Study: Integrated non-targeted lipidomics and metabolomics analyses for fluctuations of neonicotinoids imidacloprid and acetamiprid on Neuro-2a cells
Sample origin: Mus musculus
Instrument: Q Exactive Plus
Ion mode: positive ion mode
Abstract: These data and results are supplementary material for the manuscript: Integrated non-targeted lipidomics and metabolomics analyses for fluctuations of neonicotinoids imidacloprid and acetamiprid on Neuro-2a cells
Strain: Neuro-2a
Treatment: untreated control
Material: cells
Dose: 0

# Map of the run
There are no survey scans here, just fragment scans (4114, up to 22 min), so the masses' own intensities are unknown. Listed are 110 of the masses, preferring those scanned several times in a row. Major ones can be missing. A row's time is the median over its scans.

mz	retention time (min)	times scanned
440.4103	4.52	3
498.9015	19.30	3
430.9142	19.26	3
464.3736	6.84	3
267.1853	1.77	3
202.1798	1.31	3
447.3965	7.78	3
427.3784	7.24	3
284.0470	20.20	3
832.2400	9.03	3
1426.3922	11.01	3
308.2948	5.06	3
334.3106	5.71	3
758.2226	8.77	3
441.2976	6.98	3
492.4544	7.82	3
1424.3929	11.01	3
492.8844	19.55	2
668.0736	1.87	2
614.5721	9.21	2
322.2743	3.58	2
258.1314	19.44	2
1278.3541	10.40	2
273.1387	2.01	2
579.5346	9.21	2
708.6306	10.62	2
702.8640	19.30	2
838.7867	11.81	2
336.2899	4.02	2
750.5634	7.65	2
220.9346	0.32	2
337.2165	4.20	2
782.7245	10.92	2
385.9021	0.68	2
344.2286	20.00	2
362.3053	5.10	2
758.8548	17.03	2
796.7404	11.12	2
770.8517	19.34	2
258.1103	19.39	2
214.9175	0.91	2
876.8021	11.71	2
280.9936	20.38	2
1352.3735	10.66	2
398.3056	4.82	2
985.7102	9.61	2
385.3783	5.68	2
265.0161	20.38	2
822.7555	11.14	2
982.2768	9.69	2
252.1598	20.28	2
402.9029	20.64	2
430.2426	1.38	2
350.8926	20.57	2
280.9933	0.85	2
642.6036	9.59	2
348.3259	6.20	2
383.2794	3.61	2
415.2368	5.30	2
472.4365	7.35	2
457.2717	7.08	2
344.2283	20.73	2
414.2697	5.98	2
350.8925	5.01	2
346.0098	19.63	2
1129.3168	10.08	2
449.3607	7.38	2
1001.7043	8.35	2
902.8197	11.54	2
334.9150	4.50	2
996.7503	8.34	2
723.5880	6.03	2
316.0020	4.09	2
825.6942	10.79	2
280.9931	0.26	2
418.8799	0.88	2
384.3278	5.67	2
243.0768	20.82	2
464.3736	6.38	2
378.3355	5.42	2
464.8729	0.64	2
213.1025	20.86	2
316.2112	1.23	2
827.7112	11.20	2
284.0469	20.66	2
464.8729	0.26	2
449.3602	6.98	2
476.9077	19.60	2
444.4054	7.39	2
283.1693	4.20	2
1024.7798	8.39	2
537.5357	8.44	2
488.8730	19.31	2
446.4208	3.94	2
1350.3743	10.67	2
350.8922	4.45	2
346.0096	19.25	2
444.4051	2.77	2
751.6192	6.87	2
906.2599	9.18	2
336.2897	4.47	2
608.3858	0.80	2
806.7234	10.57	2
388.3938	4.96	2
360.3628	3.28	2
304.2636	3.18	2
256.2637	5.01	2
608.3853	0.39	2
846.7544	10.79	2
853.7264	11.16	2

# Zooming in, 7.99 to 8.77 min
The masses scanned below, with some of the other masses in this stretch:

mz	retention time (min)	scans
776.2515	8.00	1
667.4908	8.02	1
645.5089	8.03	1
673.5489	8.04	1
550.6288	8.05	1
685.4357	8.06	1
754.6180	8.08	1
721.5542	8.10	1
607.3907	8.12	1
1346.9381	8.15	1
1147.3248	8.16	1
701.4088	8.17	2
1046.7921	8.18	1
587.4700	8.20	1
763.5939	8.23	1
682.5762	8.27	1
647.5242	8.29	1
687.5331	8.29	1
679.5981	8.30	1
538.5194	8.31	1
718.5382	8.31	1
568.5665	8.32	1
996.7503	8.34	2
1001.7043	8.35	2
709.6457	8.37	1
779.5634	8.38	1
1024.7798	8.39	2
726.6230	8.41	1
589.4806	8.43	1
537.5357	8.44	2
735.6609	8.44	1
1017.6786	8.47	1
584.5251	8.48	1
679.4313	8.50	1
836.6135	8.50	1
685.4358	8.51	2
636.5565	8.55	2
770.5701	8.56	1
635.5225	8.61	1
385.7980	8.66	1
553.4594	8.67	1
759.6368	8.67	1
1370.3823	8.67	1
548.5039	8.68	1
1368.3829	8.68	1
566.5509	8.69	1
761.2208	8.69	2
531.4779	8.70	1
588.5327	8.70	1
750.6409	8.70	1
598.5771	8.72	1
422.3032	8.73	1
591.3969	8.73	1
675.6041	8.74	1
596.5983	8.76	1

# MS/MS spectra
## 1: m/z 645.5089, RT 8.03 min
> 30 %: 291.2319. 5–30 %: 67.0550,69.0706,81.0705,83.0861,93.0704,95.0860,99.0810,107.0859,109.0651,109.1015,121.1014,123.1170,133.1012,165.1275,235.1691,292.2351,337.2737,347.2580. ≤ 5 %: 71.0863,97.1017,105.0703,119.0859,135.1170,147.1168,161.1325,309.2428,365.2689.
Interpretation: C40H69O6+; most likely C40H68O6 as [M+H]+. No structure assigned.
Fragment ions:
- 67.0550: C5H7+
- 69.0706: C5H9+
- 81.0705: C6H9+
- 83.0861: C6H11+
- 93.0704: C7H9+
- 95.0860: C7H11+
- 97.1017: C7H13+
- 99.0810: C6H11O+
- 107.0859: C8H11+
- 109.0651: C7H9O+
- 109.1015: C8H13+
- 119.0859: C9H11+
- 121.1014: C9H13+
- 133.1012: C10H13+
- 135.1170: C10H15+
- 147.1168: C11H15+
- 165.1275: C11H17O+
- 235.1691: C15H23O2+
- 291.2319: C19H31O2+
- 337.2737: C21H37O3+
- 347.2580: C22H35O3+
- 365.2689: C22H37O4+

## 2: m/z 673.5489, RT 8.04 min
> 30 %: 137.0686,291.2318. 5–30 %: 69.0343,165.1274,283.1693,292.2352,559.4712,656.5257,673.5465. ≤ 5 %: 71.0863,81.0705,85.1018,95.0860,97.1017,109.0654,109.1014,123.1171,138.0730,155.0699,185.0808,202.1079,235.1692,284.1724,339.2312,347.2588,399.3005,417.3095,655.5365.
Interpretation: By mass alone: 69.0343 C4H5O+. Formula candidates: C36H73N4O7+, score 0.14. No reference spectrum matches.

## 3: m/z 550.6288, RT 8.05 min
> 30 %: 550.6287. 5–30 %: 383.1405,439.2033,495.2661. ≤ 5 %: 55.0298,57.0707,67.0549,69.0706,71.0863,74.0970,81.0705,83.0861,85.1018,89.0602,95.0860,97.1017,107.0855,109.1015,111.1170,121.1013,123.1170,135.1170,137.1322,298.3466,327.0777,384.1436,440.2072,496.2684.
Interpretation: By mass alone: 135.1170 C10H15+, 121.1013 C9H13+, 109.1015 C8H13+, 97.1017 C7H13+, 95.0860 C7H11+, 85.1018 C6H13+, 83.0861 C6H11+, 81.0705 C6H9+, 71.0863 C5H11+, 69.0706 C5H9+, 67.0549 C5H7+, 57.0707 C4H9+. No formula scored well. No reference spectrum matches.

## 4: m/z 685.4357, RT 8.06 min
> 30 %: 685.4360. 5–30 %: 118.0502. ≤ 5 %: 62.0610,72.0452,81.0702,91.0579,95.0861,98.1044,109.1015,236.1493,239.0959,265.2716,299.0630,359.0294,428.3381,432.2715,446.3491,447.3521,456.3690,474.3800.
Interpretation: The ion is C42H63NaO4P+. This ion alone may not settle the call.

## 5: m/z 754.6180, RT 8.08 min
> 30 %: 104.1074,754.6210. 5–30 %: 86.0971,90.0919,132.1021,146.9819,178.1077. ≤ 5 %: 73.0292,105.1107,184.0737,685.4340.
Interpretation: Tentative composition C44H84NO8+.
Fragment ions:
- 86.0971: C5H12N+
- 90.0919: C4H12NO+
- 104.1074: C5H14NO+
- 132.1021: C6H14NO2+
- 178.1077: C7H16NO4+
- 754.6210: C44H84NO8+ (precursor)

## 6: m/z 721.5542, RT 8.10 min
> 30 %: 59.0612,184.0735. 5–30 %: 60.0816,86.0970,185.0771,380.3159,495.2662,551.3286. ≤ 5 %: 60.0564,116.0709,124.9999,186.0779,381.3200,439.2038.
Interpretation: By mass alone: 86.0970 C5H12N+, 60.0816 C3H10N+, 59.0612 C2H7N2+. No formula scored well. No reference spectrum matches.

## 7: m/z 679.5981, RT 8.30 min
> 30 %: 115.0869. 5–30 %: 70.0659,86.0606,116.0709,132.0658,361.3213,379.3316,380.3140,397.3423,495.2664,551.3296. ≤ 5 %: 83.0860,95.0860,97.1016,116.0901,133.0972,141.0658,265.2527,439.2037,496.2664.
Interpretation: C41H79N2O5+; most likely C41H78N2O5 as [M+H]+. No structure assigned. Likely class: Carboxylic acids and derivatives.
Chance of each structure for C41H78N2O5 [M+H]+:
- CCCCCCCCC=CCCCCCCCC(=O)OC(CCCCCCCCC)CCCCCCCC(=O)NC(CCCN)C(=O)O: 8%
- CCCCCCCCC=CCCCCCCCC(=O)OC(CCCCCCCCCCCCCCC)CC(=O)NC(CCCN)C(=O)O (in silico): 8%
- CCCCCCCCC=CCCCCCCCC(=O)OC(CCCCCC)CCCCCCCCCCC(=O)NC(CCCN)C(=O)O (in silico): 4%
- CCCCCCCCCCC=CCCCC(CCCCCCCC(=O)NC(CCCN)C(=O)O)OC(=O)CCCCCCCCCCC: 3%
- none of these: 77%
Fragment ions:
- 70.0659: C4H8N+
- 86.0606: C4H8NO+
- 115.0869: C5H11N2O+
- 116.0709: C5H10NO2+
- 132.0658: C5H10NO3+
- 361.3213: C23H41N2O+
- 397.3423: C23H45N2O3+

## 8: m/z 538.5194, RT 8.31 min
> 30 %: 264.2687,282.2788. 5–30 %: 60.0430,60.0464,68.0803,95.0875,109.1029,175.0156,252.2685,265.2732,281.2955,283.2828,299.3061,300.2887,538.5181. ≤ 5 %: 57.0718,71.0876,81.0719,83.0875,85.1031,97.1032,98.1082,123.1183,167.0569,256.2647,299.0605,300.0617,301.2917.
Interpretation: Cer 18:1;O2/16:0, C34H67NO3, [M+H]+; ceramide by its class-specific fragments.
Fragment ions:
- 252.2685: C17H34N+
- 264.2687: C18H34N+
- 538.5181: C34H68NO3+ (precursor)

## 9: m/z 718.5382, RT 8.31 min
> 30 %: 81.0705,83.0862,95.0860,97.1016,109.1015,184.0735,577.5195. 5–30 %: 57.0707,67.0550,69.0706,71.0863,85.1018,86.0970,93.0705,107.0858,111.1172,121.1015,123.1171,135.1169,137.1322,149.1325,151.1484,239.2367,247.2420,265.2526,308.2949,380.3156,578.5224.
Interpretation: The ion is C39H77NO8P+. Likely class: Glycerophospholipids.
Fragment ions:
- 57.0707: C4H9+
- 67.0550: C5H7+
- 69.0706: C5H9+
- 71.0863: C5H11+
- 81.0705: C6H9+
- 83.0862: C6H11+
- 85.1018: C6H13+
- 86.0970: C5H12N+
- 93.0705: C7H9+
- 95.0860: C7H11+
- 97.1016: C7H13+
- 107.0858: C8H11+
- 109.1015: C8H13+
- 111.1172: C8H15+
- 121.1015: C9H13+
- 135.1169: C10H15+
- 137.1322: C10H17+
- 149.1325: C11H17+
- 151.1484: C11H19+
- 184.0735: C5H15NO4P+
- 247.2420: C18H31+
- 265.2526: C18H33O+
- 308.2949: C20H38NO+
- 577.5195: C37H69O4+

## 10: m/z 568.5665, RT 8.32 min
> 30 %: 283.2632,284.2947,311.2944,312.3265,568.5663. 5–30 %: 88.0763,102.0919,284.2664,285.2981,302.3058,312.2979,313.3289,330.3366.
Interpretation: The ion is C36H74NO3+. Likely class: Fatty Acyls.
Fragment ions:
- 283.2632: C18H35O2+
- 284.2947: C18H38NO+
- 302.3058: C18H40NO2+
- 311.2944: C20H39O2+
- 312.3265: C20H42NO+
- 330.3366: C20H44NO2+
- 568.5663: C36H74NO3+ (precursor)

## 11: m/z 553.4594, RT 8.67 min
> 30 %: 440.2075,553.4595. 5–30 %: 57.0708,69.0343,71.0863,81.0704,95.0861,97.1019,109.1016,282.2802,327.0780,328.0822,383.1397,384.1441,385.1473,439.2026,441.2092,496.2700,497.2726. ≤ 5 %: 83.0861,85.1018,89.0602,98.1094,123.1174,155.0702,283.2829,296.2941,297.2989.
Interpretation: The ion is C35H62NaO3+. This ion alone may not settle the call.

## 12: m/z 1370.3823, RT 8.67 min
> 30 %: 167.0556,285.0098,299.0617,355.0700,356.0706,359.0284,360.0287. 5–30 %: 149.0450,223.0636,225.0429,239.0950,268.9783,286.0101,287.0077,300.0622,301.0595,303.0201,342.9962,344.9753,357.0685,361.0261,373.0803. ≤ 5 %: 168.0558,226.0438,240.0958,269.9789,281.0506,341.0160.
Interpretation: Likely siloxane background ion.

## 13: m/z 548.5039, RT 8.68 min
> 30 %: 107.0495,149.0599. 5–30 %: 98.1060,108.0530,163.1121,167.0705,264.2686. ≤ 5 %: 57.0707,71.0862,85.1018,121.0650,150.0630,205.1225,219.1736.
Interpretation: Likely Irganox 1076, CCCCCCCCCCCCCCCCCCOC(=O)CCc1cc(C(C)(C)C)c(O)c(C(C)(C)C)c1 or a close isomer (C35H62O3, [M+NH4]+). Likely class: Fatty Acyls.
Fragment ions:
- 57.0707: C4H9+
- 71.0862: C5H11+
- 107.0495: C7H7O+
- 149.0599: C9H9O2+
- 163.1121: C11H15O+
- 167.0705: C9H11O3+
- 264.2686: C18H34N+

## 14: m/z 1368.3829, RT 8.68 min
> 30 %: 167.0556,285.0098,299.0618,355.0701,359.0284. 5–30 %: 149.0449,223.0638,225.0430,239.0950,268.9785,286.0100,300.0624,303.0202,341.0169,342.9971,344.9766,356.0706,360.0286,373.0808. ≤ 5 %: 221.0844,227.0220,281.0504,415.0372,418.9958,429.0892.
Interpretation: Likely siloxane background ion.

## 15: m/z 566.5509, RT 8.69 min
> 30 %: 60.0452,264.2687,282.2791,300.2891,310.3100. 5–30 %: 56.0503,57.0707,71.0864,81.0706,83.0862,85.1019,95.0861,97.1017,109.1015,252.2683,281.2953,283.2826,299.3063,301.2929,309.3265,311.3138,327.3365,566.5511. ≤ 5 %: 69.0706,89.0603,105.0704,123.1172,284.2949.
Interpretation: Level 3: Cer 18:1;O2/18:0 | C36H71NO3 | [M+H]+. Double-bond positions are not determined.
Fragment ions:
- 56.0503: C3H6N+
- 57.0707: C4H9+
- 60.0452: C2H6NO+
- 71.0864: C5H11+
- 81.0706: C6H9+
- 83.0862: C6H11+
- 85.1019: C6H13+
- 95.0861: C7H11+
- 97.1017: C7H13+
- 105.0704: C8H9+
- 109.1015: C8H13+
- 264.2687: C18H34N+
- 282.2791: C18H36NO+
- 566.5511: C36H72NO3+ (precursor)

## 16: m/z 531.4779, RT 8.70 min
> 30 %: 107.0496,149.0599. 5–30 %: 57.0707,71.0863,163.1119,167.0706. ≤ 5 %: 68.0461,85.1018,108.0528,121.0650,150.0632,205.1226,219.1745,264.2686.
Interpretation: Comes out with scan 13, and together they fit one molecule, C35H62O3, as [M+NH4]+ there and [M+H]+ here. Likely Irganox 1076, CCCCCCCCCCCCCCCCCCOC(=O)CCc1cc(C(C)(C)C)c(O)c(C(C)(C)C)c1 or a close isomer (C35H62O3, [M+H]+). Likely class: Fatty Acyls.
Fragment ions:
- 57.0707: C4H9+
- 71.0863: C5H11+
- 85.1018: C6H13+
- 107.0496: C7H7O+
- 149.0599: C9H9O2+
- 163.1119: C11H15O+
- 167.0706: C9H11O3+

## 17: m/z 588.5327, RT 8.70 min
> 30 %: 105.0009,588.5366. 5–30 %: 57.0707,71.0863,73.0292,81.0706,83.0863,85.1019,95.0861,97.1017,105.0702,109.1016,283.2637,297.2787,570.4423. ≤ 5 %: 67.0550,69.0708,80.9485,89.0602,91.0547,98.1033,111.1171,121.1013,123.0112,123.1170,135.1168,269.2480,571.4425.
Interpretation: Appears at about the same time as scan 15, and together they fit one molecule, C36H71NO3, as [M+H]+ there and [M+Na]+ here. That would make the ion C36H71NNaO3+.
Fragment ions:
- 57.0707: C4H9+
- 67.0550: C5H7+
- 69.0708: C5H9+
- 71.0863: C5H11+
- 73.0292: C3H5O2+
- 81.0706: C6H9+
- 83.0863: C6H11+
- 85.1019: C6H13+
- 91.0547: C7H7+
- 95.0861: C7H11+
- 97.1017: C7H13+
- 105.0702: C8H9+
- 109.1016: C8H13+
- 111.1171: C8H15+
- 121.1013: C9H13+
- 135.1168: C10H15+
- 269.2480: C17H33O2+
- 283.2637: C18H35O2+
- 297.2787: C19H37O2+
- 588.5366: C36H71NNaO3+ (precursor)

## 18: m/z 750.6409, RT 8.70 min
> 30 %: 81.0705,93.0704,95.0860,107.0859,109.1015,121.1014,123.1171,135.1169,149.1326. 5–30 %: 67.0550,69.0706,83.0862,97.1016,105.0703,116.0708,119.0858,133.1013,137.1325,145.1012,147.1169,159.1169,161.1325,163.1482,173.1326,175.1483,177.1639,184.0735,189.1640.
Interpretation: Formula candidates: C49H84NO4+, score 0.55. Assuming C49H84NO4+: assigned ions: 189.1640 C14H21+, 177.1639 C13H21+, 175.1483 C13H19+, 173.1326 C13H17+, 163.1482 C12H19+, 161.1325 C12H17+, 159.1169 C12H15+, 149.1326 C11H17+, 147.1169 C11H15+, 145.1012 C11H13+, 137.1325 C10H17+, 135.1169 C10H15+, 133.1013 C10H13+, 121.1014 C9H13+, 119.0858 C9H11+, 109.1015 C8H13+, 107.0859 C8H11+, 105.0703 C8H9+, 97.1016 C7H13+, 95.0860 C7H11+, 93.0704 C7H9+, 83.0862 C6H11+, 81.0705 C6H9+, 69.0706 C5H9+, 67.0550 C5H7+. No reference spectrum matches.

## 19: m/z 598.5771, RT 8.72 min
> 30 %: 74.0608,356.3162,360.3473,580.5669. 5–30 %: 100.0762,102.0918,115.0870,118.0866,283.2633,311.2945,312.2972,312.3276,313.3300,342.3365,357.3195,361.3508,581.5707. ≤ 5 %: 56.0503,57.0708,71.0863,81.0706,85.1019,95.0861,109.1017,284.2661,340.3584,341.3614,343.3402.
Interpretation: [M+H]+ of C37H75NO4; a weak lead is CCCCCCCCCCCCCCCCOCC(O)CN(CCO)C(=O)CCCCCCCCCCCCCCC or something close to it. Likely class: Fatty Acyls.
Fragment ions:
- 57.0708: C4H9+
- 71.0863: C5H11+
- 74.0608: C3H8NO+
- 85.1019: C6H13+
- 100.0762: C5H10NO+
- 102.0918: C5H12NO+
- 118.0866: C5H12NO2+
- 283.2633: C18H35O2+
- 311.2945: C20H39O2+
- 312.3276: C20H42NO+
- 342.3365: C21H44NO2+
- 356.3162: C21H42NO3+
- 360.3473: C21H46NO3+
- 580.5669: C37H74NO3+

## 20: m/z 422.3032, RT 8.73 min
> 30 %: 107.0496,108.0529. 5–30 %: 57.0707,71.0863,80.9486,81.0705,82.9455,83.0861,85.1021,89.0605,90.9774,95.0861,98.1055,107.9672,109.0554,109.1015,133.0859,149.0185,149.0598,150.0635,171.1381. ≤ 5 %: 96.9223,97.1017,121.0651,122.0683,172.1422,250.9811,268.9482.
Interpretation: The ion is C23H45KNO3+. This ion alone may not settle the call. Some main peaks are unassigned, so the spectrum may be mixed.

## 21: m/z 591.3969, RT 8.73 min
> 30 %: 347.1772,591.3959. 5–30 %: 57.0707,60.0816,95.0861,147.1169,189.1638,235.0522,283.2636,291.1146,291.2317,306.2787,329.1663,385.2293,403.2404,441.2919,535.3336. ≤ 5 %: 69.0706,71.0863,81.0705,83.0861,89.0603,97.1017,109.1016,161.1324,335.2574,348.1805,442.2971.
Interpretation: Tentative composition C38H56O3P+. Likely class: Benzene and substituted derivatives.
Fragment ions:
- 57.0707: C4H9+
- 69.0706: C5H9+
- 71.0863: C5H11+
- 81.0705: C6H9+
- 83.0861: C6H11+
- 95.0861: C7H11+
- 97.1017: C7H13+
- 109.1016: C8H13+
- 147.1169: C11H15+
- 161.1324: C12H17+
- 189.1638: C14H21+
- 235.0522: C12H12O3P+
- 291.1146: C16H20O3P+
- 347.1772: C20H28O3P+
- 403.2404: C24H36O3P+
- 535.3336: C34H48O3P+
- 591.3959: C38H56O3P+ (precursor)

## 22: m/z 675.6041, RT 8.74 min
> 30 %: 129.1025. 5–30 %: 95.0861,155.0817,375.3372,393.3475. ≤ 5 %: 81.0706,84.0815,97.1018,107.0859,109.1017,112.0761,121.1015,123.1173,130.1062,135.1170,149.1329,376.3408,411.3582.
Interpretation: Formula candidates: C42H79N2O4+, score 0.50. Assuming C42H79N2O4+: assigned ions: 393.3475 C24H45N2O2+, 375.3372 C24H43N2O+, 155.0817 C7H11N2O2+, 129.1025 C6H13N2O+, 112.0761 C6H10NO+, 109.1017 C8H13+, 95.0861 C7H11+, 84.0815 C5H10N+, 81.0706 C6H9+. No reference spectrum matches.

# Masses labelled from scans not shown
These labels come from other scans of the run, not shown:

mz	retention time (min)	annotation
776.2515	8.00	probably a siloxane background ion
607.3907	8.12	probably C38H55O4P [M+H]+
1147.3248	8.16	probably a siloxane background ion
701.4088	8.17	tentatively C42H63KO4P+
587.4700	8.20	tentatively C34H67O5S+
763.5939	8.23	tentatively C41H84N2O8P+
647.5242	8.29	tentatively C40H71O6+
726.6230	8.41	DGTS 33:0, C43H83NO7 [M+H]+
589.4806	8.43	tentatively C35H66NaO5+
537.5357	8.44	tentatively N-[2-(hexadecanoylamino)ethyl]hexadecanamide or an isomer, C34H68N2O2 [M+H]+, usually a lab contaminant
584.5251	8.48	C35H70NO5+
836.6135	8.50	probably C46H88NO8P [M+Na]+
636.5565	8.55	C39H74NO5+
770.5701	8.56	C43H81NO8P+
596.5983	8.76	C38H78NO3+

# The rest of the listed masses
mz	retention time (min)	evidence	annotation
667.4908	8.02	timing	probably [M+Na]+ of the molecule that gives 645.5089 (C40H68O6)
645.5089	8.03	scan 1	probably C40H68O6 [M+H]+
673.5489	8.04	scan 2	unassigned
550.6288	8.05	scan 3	unassigned
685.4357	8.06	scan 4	probably C42H63NaO4P+
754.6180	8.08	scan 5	tentatively C44H84NO8+
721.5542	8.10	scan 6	unassigned
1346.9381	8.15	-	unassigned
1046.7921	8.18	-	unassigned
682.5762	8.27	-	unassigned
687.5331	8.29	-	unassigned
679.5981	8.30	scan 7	probably C41H78N2O5 [M+H]+
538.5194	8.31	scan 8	Cer 18:1;O2/16:0, C34H67NO3 [M+H]+
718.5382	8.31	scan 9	C39H77NO8P+
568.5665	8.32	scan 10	C36H74NO3+
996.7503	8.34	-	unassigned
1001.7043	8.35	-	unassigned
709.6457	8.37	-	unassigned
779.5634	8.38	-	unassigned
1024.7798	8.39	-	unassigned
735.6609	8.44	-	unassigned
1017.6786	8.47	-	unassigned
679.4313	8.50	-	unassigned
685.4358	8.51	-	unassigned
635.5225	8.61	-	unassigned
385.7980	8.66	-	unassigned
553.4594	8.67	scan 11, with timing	probably [M+Na]+ of the molecule that gives 531.4779 (likely Irganox 1076 or an isomer), usually a lab contaminant
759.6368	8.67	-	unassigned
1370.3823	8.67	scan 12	probably a siloxane background ion
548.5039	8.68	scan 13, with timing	probably [M+NH4]+ of the molecule that gives 531.4779 (likely Irganox 1076 or an isomer), usually a lab contaminant
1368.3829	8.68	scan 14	probably a siloxane background ion
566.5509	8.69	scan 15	Cer 18:1;O2/18:0, C36H71NO3 [M+H]+
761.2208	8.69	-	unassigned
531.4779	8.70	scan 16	likely Irganox 1076 or an isomer, C35H62O3 [M+H]+, usually a lab contaminant
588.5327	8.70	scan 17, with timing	probably [M+Na]+ of the molecule that gives 566.5509 (Cer 18:1;O2/18:0)
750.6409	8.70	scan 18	unassigned
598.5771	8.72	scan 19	tentatively CCCCCCCCCCCCCCCCOCC(O)CN(CCO)C(=O)CCCCCCCCCCCCCCC or an isomer, C37H75NO4 [M+H]+
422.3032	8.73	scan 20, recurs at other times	probably C23H45KNO3+ (the spectrum may be mixed) (perhaps background, or a peak's tail)
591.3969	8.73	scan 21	tentatively C38H56O3P+
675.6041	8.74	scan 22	unassigned

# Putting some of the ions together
- At 8.03 min, 2 masses probably come from one molecule, C40H68O6: 645.5089 [M+H]+ and 667.4908 [M+Na]+.
- At 8.69 min, 2 masses probably come from one molecule, Cer 18:1;O2/18:0 (C36H71NO3): 566.5509 [M+H]+ and 588.5327 [M+Na]+.
- At 8.70 min, 3 masses probably come from one molecule, likely Irganox 1076 or an isomer (C35H62O3), usually a lab contaminant: 531.4779 [M+H]+, 553.4594 [M+Na]+ and 548.5039 [M+NH4]+.